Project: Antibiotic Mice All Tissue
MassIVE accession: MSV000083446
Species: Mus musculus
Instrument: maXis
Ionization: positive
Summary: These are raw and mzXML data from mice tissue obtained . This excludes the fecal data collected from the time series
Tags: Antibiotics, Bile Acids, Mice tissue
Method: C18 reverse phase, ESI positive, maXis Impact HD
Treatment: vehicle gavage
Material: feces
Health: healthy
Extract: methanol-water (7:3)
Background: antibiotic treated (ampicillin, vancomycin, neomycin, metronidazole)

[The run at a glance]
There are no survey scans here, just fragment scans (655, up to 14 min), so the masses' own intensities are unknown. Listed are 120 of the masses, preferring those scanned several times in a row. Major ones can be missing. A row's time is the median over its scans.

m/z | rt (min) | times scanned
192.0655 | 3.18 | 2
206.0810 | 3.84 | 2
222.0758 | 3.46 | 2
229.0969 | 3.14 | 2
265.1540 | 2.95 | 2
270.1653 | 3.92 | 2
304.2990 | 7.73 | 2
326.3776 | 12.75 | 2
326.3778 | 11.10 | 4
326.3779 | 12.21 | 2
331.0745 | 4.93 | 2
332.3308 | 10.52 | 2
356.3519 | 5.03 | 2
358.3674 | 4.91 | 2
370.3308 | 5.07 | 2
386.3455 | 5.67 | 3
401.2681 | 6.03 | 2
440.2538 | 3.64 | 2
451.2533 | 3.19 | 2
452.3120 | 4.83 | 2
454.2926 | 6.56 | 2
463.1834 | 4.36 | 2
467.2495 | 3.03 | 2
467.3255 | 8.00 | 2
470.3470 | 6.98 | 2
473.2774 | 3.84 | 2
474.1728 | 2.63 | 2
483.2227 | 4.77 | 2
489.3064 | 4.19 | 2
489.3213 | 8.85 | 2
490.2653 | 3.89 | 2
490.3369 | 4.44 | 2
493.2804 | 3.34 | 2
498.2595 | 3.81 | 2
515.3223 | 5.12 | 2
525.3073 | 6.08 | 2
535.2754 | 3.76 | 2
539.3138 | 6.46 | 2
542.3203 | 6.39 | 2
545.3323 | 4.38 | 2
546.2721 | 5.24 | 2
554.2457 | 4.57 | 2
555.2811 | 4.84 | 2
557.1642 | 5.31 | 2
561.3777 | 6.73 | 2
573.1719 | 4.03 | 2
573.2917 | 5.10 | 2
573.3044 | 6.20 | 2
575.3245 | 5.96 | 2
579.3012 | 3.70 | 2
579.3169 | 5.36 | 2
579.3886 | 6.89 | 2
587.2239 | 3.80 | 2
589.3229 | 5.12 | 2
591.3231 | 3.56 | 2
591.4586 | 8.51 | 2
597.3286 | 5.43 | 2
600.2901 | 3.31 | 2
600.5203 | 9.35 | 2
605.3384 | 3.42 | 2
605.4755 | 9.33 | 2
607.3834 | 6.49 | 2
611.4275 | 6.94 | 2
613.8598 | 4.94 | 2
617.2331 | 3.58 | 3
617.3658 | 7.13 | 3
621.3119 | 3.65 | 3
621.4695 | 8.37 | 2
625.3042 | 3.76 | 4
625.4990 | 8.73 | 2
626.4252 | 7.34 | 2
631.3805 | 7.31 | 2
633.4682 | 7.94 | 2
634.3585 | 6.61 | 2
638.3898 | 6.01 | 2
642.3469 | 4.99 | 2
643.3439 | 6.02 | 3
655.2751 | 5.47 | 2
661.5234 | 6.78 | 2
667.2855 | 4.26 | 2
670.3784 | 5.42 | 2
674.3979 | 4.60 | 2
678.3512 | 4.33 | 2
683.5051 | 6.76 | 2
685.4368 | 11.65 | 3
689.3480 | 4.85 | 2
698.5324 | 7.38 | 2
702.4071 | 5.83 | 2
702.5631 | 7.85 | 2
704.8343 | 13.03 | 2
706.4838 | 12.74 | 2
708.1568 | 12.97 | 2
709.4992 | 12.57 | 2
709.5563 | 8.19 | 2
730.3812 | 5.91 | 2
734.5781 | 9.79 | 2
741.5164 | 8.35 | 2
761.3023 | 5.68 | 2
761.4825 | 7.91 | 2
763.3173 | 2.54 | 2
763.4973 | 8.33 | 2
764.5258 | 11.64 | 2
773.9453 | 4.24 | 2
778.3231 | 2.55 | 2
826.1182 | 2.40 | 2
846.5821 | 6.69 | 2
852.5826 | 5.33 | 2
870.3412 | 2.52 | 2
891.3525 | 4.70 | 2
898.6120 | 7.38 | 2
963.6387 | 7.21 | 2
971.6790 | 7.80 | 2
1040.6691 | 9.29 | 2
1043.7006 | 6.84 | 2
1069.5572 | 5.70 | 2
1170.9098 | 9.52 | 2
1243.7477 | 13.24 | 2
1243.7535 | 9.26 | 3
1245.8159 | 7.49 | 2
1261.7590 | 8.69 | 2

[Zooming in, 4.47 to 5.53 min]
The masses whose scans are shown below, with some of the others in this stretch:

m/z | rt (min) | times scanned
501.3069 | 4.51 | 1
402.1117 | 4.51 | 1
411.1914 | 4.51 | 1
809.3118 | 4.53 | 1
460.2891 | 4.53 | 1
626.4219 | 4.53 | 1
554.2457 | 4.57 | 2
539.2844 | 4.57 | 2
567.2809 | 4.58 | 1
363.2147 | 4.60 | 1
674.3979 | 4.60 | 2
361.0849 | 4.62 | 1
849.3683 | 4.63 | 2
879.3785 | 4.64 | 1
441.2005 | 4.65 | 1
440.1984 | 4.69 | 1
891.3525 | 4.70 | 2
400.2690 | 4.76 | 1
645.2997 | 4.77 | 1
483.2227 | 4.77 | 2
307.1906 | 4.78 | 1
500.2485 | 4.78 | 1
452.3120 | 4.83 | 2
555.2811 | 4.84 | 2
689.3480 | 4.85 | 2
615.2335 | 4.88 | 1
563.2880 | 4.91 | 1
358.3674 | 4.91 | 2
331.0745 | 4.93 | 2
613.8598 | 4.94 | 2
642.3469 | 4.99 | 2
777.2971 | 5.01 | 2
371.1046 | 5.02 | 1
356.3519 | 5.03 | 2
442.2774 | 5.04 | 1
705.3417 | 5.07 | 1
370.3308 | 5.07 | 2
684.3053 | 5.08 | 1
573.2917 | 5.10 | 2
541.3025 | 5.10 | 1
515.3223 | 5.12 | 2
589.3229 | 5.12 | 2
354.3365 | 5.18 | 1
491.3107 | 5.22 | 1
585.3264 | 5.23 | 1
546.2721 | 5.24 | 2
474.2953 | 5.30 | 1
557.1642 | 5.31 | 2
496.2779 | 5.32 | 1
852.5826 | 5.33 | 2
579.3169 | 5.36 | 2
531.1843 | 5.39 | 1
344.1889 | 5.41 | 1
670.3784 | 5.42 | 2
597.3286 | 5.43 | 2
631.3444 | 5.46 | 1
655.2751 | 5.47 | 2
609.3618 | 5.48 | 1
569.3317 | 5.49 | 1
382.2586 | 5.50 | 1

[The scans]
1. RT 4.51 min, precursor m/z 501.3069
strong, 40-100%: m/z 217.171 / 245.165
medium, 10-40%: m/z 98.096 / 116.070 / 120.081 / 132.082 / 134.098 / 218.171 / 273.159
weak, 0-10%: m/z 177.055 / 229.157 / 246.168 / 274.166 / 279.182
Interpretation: Small ions: 116.070 C5H10NO2+, 98.096 C6H12N+. No formula scored well. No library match.

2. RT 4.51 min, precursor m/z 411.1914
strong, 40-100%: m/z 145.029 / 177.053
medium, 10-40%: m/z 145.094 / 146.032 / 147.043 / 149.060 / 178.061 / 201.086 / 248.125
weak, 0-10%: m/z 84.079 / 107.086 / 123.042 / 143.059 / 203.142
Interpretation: C23H27N2O5+; most likely C23H26N2O5 as [M+H]+. No structure assigned.

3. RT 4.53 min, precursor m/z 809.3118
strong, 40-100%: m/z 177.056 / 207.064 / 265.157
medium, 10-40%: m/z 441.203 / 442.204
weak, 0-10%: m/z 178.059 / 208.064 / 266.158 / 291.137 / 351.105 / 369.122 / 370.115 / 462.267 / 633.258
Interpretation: Ion formula probably C41H49N2O15+.

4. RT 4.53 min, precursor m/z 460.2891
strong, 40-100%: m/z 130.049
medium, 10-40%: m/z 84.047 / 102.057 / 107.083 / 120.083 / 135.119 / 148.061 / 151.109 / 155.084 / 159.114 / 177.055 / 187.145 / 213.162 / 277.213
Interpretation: Ion formula probably C23H42NO8+. This scan alone may not settle the call.

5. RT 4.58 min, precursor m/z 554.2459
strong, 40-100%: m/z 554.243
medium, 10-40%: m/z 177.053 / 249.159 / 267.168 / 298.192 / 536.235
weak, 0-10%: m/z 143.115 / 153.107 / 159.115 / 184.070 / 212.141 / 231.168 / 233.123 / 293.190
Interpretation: Mass differences fit H2O to 536.235. No formula scored well. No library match.

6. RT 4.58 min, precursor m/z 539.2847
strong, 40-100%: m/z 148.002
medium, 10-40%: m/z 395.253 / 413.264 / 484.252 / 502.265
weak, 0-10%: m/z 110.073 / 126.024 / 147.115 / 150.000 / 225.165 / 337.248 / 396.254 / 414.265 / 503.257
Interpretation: Tentatively Taurocholic acid, CC(CCC(=O)NCCS(=O)(=O)O)C1CCC2C3C(O)CC4CC(O)CCC4(C)C3CC(O)C12C or a related isomer (C26H45NO7S, [M+Na]+). The selected precursor is its M+1 isotope peak. Estimated probability 0.68.

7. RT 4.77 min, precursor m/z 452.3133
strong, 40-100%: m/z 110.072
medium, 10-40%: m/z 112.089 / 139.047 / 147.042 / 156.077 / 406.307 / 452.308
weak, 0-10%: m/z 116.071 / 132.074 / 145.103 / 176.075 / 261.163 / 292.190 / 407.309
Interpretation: Ion formula probably C24H42N3O5+. This scan alone may not settle the call. Estimated probability 0.73.
Peak formulas, by exact mass:
  110.072 C5H8N3+
  116.071 C5H10NO2+
  147.042 C7H5N3O+•
  156.077 C6H10N3O2+
  292.190 C17H26NO3+
  406.307 C23H40N3O3+
  452.308 C24H42N3O5+ (precursor)

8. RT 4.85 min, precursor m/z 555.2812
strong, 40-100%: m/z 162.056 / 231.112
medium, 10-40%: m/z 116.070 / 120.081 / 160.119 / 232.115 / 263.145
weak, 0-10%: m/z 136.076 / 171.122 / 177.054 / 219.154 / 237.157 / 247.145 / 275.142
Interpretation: C29H39N4O7+; most likely C29H38N4O7 as [M+H]+. No structure assigned. Estimated probability 0.81.
Peak formulas, by exact mass:
  116.070 C5H10NO2+
  120.081 C8H10N+
  136.076 C8H10NO+
  162.056 C9H8NO2+
  177.054 C10H9O3+
  231.112 C13H15N2O2+
  275.142 C20H19O+
Possible structures for C29H38N4O7 [M+H]+ (probability):
  14% CC(C)CC(N)C(=O)NC(C(=O)NC(Cc1ccccc1)C(=O)N1CCCC1C(=O)O)C(O)c1ccc(O)cc1 (in silico)
  3% CC(C)CC(NC(=O)C(N)C(O)c1ccc(O)cc1)C(=O)NC(Cc1ccccc1)C(=O)N1CCCC1C(=O)O (in silico)
  83% other

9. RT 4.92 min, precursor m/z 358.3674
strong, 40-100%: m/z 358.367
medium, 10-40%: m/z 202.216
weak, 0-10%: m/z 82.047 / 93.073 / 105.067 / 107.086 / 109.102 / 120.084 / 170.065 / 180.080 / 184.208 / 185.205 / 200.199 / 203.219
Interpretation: Composition C22H48NO2+; not identified further. Estimated probability 0.92.
Peak formulas, by exact mass:
  107.086 C8H11+
  109.102 C8H13+
  202.216 C12H28NO+
  358.367 C22H48NO2+ (precursor)

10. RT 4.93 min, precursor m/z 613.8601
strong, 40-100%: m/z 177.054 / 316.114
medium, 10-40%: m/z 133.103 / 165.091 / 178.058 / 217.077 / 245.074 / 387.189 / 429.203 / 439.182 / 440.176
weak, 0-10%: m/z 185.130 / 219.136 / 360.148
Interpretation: Small ions: 165.091 C10H13O2+. No formula scored well. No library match.

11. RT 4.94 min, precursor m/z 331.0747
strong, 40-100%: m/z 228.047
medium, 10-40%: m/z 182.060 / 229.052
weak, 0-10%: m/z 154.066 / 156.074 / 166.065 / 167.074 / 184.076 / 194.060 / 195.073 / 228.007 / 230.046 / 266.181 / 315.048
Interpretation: Ion formula probably C16H15N2O4S+. Estimated probability 0.64.
Peak formulas, by exact mass:
  166.065 C12H8N+
  182.060 C12H8NO+
  194.060 C13H8NO+
  228.047 C13H10NOS+

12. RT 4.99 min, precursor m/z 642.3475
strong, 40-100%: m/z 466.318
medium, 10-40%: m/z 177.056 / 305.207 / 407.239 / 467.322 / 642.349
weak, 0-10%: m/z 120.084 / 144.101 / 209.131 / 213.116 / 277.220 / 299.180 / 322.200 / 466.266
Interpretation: Ion formula probably C32H52NO12+. This scan alone may not settle the call.

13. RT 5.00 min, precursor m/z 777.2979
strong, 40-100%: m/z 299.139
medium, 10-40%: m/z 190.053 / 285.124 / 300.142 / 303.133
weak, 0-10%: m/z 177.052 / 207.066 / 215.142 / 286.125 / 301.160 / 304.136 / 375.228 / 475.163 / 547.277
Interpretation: Ion formula probably C39H45N4O13+. This scan alone may not settle the call. Estimated probability 0.69.
Peak formulas, by exact mass:
  285.124 C16H17N2O3+
  286.125 C8H20N3O8+
  299.139 C17H19N2O3+
  301.160 C10H25N2O8+
  303.133 C16H19N2O4+
  375.228 C21H31N2O4+
  475.163 C30H23N2O4+

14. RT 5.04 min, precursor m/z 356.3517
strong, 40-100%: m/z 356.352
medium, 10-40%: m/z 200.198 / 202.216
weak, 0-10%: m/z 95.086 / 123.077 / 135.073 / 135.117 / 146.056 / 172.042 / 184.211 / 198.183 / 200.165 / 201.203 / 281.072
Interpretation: Composition C22H46NO2+; not identified further. This scan alone may not settle the call.

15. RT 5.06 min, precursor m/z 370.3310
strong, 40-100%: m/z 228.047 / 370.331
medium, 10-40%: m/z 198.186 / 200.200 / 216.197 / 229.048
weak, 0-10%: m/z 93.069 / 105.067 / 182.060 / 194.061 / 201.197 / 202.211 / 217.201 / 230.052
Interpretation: Ion formula probably C22H44NO3+.

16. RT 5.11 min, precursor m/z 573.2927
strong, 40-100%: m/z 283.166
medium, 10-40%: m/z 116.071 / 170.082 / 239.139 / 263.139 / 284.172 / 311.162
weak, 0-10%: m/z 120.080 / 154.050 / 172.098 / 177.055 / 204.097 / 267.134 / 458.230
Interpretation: Small ions: 170.082 C8H12NO3+, 154.050 C7H8NO3+, 120.080 C8H10N+, 116.071 C5H10NO2+. No formula scored well. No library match.

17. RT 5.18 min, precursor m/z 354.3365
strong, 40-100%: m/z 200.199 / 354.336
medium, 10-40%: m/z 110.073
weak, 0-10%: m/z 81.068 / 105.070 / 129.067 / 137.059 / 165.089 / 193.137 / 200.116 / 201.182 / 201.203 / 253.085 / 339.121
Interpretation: Composition C22H44NO2+; not identified further. This scan alone may not settle the call.

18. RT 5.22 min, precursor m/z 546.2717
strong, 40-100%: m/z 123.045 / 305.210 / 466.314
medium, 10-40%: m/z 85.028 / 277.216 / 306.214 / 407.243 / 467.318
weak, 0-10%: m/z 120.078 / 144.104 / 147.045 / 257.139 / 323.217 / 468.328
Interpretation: C26H44NO9S+; most likely C26H43NO9S as [M+H]+. No structure assigned. Estimated probability 0.94.
Peak formulas, by exact mass:
  85.028 C4H5O2+
  147.045 C9H7O2+
  277.216 C18H29O2+
  305.210 C19H29O3+
  407.243 C23H35O6+
  466.314 C26H44NO6+
Possible structures for C26H43NO9S [M+H]+ (probability):
  22% C[N+](C)(C)CC(CC(=O)[O-])OC(=O)CCCCCCCCCCCCc1cc(O)cc(OS(=O)(=O)O)c1 (in silico)
  78% other

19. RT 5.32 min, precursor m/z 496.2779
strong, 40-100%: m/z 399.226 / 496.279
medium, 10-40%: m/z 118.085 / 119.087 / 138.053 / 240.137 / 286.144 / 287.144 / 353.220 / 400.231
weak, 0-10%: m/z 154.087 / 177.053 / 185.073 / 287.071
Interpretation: Ion formula probably C26H39N3NaO5+. Another ion of the same compound would help confirm this. Estimated probability 0.67.
Peak formulas, by exact mass:
  118.085 C5H12NO2+
  138.053 C5H9NNaO2+
  177.053 C8H7N3O2+•
  286.144 C17H20NO3+
  353.220 C20H30N2NaO2+
  496.279 C26H39N3NaO5+ (precursor)

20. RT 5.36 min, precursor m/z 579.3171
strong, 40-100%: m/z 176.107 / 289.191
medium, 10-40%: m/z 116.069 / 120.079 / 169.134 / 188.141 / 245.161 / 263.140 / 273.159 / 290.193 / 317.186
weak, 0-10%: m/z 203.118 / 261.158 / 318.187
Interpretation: C32H43N4O6+; most likely C32H42N4O6 as [M+H]+. No structure assigned. Estimated probability 0.80.
Peak formulas, by exact mass:
  169.134 C9H17N2O+
  176.107 C11H14NO+
  203.118 C12H15N2O+
  245.161 C10H21N4O3+
  273.159 C16H21N2O2+
  289.191 C17H25N2O2+
  317.186 C18H25N2O3+

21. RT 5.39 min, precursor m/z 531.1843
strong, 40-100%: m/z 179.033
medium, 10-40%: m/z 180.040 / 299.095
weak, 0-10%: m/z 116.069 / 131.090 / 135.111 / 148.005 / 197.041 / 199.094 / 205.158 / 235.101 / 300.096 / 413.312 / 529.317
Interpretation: Ion formula probably C27H31O11+. Estimated probability 0.80.
Peak formulas, by exact mass:
  179.033 C9H7O4+
  205.158 C14H21O+

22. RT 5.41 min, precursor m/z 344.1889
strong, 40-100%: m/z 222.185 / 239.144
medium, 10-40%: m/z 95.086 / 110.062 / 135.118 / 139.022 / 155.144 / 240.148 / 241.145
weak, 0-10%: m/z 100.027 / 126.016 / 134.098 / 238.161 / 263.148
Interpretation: Small ions: 95.086 C7H11+. No formula scored well. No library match.

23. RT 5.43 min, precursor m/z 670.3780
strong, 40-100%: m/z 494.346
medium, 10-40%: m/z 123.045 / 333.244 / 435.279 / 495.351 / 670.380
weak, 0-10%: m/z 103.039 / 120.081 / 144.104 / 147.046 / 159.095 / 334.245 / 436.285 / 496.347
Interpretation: C34H56NO12+; most likely C34H55NO12 as [M+H]+. No structure assigned. Estimated probability 0.87.
Peak formulas, by exact mass:
  103.039 C4H7O3+
  333.244 C24H31N+•
  494.346 C28H48NO6+
  670.380 C34H56NO12+ (precursor)
Possible structures for C34H55NO12 [M+H]+ (probability):
  22% C[N+](C)(C)CC(CC(=O)[O-])OC(=O)CCCCCCCCCCCCCCc1cc(O)cc(OC2OC(C(=O)O)C(O)C(O)C2O)c1 (in silico)
  78% other

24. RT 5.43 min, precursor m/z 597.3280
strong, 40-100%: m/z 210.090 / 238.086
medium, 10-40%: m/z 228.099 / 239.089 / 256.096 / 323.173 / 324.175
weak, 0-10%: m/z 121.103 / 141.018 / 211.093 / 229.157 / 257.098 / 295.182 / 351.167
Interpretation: Ion formula probably C32H45N4O7+. Another ion of the same compound would help confirm this. Estimated probability 0.75.
Peak formulas, by exact mass:
  141.018 C6H5O4+
  210.090 C14H12NO+
  228.099 C11H16O5+•
  238.086 C15H12NO2+
  256.096 C15H14NO3+
  323.173 C17H25NO5+•
  351.167 C16H23N4O5+

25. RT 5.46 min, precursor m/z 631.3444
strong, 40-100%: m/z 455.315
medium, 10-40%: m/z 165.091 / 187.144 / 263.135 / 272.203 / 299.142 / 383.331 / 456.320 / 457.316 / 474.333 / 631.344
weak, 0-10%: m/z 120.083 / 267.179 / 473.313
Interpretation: Ion formula probably C33H52NaO10+. Estimated probability 0.82.
Peak formulas, by exact mass:
  165.091 C10H13O2+
  267.179 C12H27O6+
  299.142 C22H19O+
  383.331 C27H43O+
  455.315 C29H43O4+
  457.316 C25H45O7+
  631.344 C33H52NaO10+ (precursor)

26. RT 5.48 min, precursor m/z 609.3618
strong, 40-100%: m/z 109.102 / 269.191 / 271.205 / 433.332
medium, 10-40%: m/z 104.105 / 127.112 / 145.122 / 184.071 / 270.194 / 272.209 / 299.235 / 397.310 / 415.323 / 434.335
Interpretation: C33H53O10+; most likely C33H52O10 as [M+H]+. No structure assigned. Estimated probability 0.77.
Peak formulas, by exact mass:
  109.102 C8H13+
  127.112 C8H15O+
  145.122 C8H17O2+
  269.191 C19H25O+
  271.205 C19H27O+
  397.310 C27H41O2+
  433.332 C27H45O4+

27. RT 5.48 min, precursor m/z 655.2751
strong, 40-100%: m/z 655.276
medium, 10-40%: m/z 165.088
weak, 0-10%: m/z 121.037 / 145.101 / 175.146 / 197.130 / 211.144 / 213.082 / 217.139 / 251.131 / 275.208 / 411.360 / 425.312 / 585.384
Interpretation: Small ions: 145.101 C11H13+. No formula scored well. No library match.

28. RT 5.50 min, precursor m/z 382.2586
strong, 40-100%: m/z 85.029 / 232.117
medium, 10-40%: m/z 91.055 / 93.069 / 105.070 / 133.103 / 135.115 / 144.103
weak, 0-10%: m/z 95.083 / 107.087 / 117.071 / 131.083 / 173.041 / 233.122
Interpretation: Level 3: CAR 14:3;O | C21H35NO5 | [M+H]+.
Peak formulas, by exact mass:
  93.069 C7H9+
  105.070 C8H9+
  232.117 C10H18NO5+

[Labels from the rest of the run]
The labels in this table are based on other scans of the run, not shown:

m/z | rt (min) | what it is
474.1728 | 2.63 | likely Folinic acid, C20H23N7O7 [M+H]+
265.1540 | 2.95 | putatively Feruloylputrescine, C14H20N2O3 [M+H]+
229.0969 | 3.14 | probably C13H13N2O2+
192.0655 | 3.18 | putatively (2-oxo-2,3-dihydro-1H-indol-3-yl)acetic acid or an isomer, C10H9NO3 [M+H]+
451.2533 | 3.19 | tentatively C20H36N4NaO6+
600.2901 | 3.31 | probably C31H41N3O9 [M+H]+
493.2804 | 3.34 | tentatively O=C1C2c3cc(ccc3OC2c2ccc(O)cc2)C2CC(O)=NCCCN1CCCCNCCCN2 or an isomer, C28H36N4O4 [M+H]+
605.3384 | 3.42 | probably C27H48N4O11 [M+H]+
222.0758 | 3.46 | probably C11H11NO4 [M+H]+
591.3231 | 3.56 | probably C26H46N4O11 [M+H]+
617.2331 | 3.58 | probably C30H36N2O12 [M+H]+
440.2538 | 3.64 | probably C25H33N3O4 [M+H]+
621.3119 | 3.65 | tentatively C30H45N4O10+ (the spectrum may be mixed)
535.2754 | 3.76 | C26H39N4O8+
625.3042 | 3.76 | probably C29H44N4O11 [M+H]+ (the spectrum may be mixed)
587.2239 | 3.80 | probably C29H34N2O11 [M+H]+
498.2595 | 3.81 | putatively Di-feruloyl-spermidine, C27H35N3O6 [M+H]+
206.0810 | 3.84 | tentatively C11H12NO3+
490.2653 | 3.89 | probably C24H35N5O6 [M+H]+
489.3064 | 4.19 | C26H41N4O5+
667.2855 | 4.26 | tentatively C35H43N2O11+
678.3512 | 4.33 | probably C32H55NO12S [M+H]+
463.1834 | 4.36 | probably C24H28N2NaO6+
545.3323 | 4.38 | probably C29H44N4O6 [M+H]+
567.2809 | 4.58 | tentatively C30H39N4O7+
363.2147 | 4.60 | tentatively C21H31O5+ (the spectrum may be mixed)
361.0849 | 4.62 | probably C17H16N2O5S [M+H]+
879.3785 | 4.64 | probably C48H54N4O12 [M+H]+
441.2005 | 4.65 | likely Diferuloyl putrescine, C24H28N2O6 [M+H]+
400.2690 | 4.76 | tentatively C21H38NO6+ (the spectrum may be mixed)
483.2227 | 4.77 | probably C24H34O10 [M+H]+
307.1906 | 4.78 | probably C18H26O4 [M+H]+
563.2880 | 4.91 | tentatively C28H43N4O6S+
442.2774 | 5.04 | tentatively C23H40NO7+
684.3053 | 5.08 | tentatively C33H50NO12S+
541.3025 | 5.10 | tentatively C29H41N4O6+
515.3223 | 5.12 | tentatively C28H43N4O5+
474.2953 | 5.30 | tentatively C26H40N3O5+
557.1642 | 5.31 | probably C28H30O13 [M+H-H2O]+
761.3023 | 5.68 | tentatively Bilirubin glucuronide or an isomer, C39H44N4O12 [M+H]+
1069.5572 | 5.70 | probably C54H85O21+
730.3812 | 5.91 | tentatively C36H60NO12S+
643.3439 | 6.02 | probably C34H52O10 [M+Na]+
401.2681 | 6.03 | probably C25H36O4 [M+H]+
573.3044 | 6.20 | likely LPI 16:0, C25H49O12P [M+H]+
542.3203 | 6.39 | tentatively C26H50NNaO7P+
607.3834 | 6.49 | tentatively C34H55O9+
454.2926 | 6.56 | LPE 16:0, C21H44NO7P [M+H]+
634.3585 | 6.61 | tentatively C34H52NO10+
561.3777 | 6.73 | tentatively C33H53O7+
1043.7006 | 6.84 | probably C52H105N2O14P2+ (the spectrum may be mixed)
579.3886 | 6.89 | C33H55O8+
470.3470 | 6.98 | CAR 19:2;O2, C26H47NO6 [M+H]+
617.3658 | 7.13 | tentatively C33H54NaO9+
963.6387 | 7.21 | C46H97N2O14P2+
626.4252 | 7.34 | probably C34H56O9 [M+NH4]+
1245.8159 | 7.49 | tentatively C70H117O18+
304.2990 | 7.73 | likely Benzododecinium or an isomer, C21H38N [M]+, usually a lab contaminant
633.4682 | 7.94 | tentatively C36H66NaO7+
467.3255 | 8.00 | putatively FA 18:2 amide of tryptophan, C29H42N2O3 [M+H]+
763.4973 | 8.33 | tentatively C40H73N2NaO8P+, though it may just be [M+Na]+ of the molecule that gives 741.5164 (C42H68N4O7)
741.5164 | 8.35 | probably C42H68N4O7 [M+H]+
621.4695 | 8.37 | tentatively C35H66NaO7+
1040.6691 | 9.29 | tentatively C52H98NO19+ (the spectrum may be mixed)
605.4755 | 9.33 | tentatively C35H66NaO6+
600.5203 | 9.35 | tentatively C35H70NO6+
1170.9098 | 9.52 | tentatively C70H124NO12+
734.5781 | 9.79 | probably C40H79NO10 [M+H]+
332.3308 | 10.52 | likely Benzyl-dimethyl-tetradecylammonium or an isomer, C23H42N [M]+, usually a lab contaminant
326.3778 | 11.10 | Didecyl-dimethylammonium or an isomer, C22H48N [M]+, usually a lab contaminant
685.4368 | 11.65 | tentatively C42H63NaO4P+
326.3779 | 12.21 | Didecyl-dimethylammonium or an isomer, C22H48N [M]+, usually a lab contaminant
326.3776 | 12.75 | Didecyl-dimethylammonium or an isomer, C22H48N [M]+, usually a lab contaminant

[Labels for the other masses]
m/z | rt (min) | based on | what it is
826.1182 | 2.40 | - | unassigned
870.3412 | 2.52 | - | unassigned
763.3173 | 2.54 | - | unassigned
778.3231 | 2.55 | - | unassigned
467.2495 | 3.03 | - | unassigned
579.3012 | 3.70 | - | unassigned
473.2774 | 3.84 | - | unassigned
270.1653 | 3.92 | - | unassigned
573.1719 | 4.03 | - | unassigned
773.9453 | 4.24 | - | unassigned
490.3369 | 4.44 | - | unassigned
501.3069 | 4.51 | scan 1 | unassigned
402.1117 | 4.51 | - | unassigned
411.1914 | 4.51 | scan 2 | probably C23H26N2O5 [M+H]+
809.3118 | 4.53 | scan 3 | tentatively C41H49N2O15+
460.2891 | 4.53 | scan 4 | tentatively C23H42NO8+
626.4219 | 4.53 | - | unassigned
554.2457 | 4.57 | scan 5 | unassigned
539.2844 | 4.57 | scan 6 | perhaps an isotope peak of C26H45NNaO7S+
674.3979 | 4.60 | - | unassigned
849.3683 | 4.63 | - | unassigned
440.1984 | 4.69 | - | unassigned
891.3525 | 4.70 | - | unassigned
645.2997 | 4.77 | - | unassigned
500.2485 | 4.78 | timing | probably [M+NH4]+ of the molecule that gives 483.2227 (C24H34O10)
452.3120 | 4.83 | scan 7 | tentatively C24H42N3O5+
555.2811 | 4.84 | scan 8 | probably C29H38N4O7 [M+H]+
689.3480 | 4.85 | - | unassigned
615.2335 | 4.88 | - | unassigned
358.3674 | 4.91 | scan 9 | C22H48NO2+
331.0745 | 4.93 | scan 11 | tentatively C16H15N2O4S+
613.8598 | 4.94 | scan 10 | unassigned
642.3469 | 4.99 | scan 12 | tentatively C32H52NO12+
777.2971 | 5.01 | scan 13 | tentatively C39H45N4O13+
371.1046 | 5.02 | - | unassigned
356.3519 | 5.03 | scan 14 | probably C22H46NO2+
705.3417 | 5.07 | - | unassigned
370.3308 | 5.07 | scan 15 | tentatively C22H44NO3+
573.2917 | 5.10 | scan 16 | unassigned
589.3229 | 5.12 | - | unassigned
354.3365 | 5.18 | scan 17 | probably C22H44NO2+
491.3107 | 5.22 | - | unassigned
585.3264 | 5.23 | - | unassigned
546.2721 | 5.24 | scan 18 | probably C26H43NO9S [M+H]+
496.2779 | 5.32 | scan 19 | tentatively C26H39N3NaO5+
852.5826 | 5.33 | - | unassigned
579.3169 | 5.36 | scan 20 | probably C32H42N4O6 [M+H]+
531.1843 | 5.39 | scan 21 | tentatively C27H31O11+
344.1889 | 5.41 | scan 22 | unassigned
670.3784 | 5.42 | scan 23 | probably C34H55NO12 [M+H]+
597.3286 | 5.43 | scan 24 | tentatively C32H45N4O7+
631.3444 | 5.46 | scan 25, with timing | probably [M+Na]+ of the molecule that gives 609.3618 (C33H52O10)
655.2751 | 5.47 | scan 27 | unassigned
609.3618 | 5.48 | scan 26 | probably C33H52O10 [M+H]+
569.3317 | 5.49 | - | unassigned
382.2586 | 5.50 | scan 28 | CAR 14:3;O, C21H35NO5 [M+H]+
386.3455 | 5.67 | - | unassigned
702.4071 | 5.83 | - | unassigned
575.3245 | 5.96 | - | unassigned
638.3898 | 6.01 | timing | probably [M+NH4]+ of the molecule that gives 643.3439 (C34H52O10)
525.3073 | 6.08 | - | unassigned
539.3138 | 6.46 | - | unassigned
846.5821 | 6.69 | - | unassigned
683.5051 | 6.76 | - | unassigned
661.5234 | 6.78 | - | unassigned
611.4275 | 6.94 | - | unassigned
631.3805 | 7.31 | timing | probably [M+Na]+ of the molecule that gives 626.4252 (C34H56O9)
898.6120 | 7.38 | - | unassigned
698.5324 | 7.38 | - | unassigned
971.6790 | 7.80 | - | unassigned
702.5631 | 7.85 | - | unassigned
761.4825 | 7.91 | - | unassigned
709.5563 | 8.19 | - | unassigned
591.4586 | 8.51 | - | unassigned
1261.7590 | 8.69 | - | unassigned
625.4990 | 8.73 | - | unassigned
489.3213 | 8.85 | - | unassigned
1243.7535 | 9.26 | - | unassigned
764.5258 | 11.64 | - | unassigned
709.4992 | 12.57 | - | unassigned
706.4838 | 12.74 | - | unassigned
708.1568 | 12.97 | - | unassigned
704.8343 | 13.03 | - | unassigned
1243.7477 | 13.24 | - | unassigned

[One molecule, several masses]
- At 4.77 min, 2 masses probably come from one molecule, C24H34O10: 483.2227 [M+H]+ and 500.2485 [M+NH4]+.
- At 5.48 min, 2 masses probably come from one molecule, C33H52O10: 609.3618 [M+H]+ and 631.3444 [M+Na]+.
- At 6.02 min, 2 masses probably come from one molecule, C34H52O10: 643.3439 [M+Na]+ and 638.3898 [M+NH4]+.
- At 7.34 min, 2 masses probably come from one molecule, C34H56O9: 626.4252 [M+NH4]+ and 631.3805 [M+Na]+.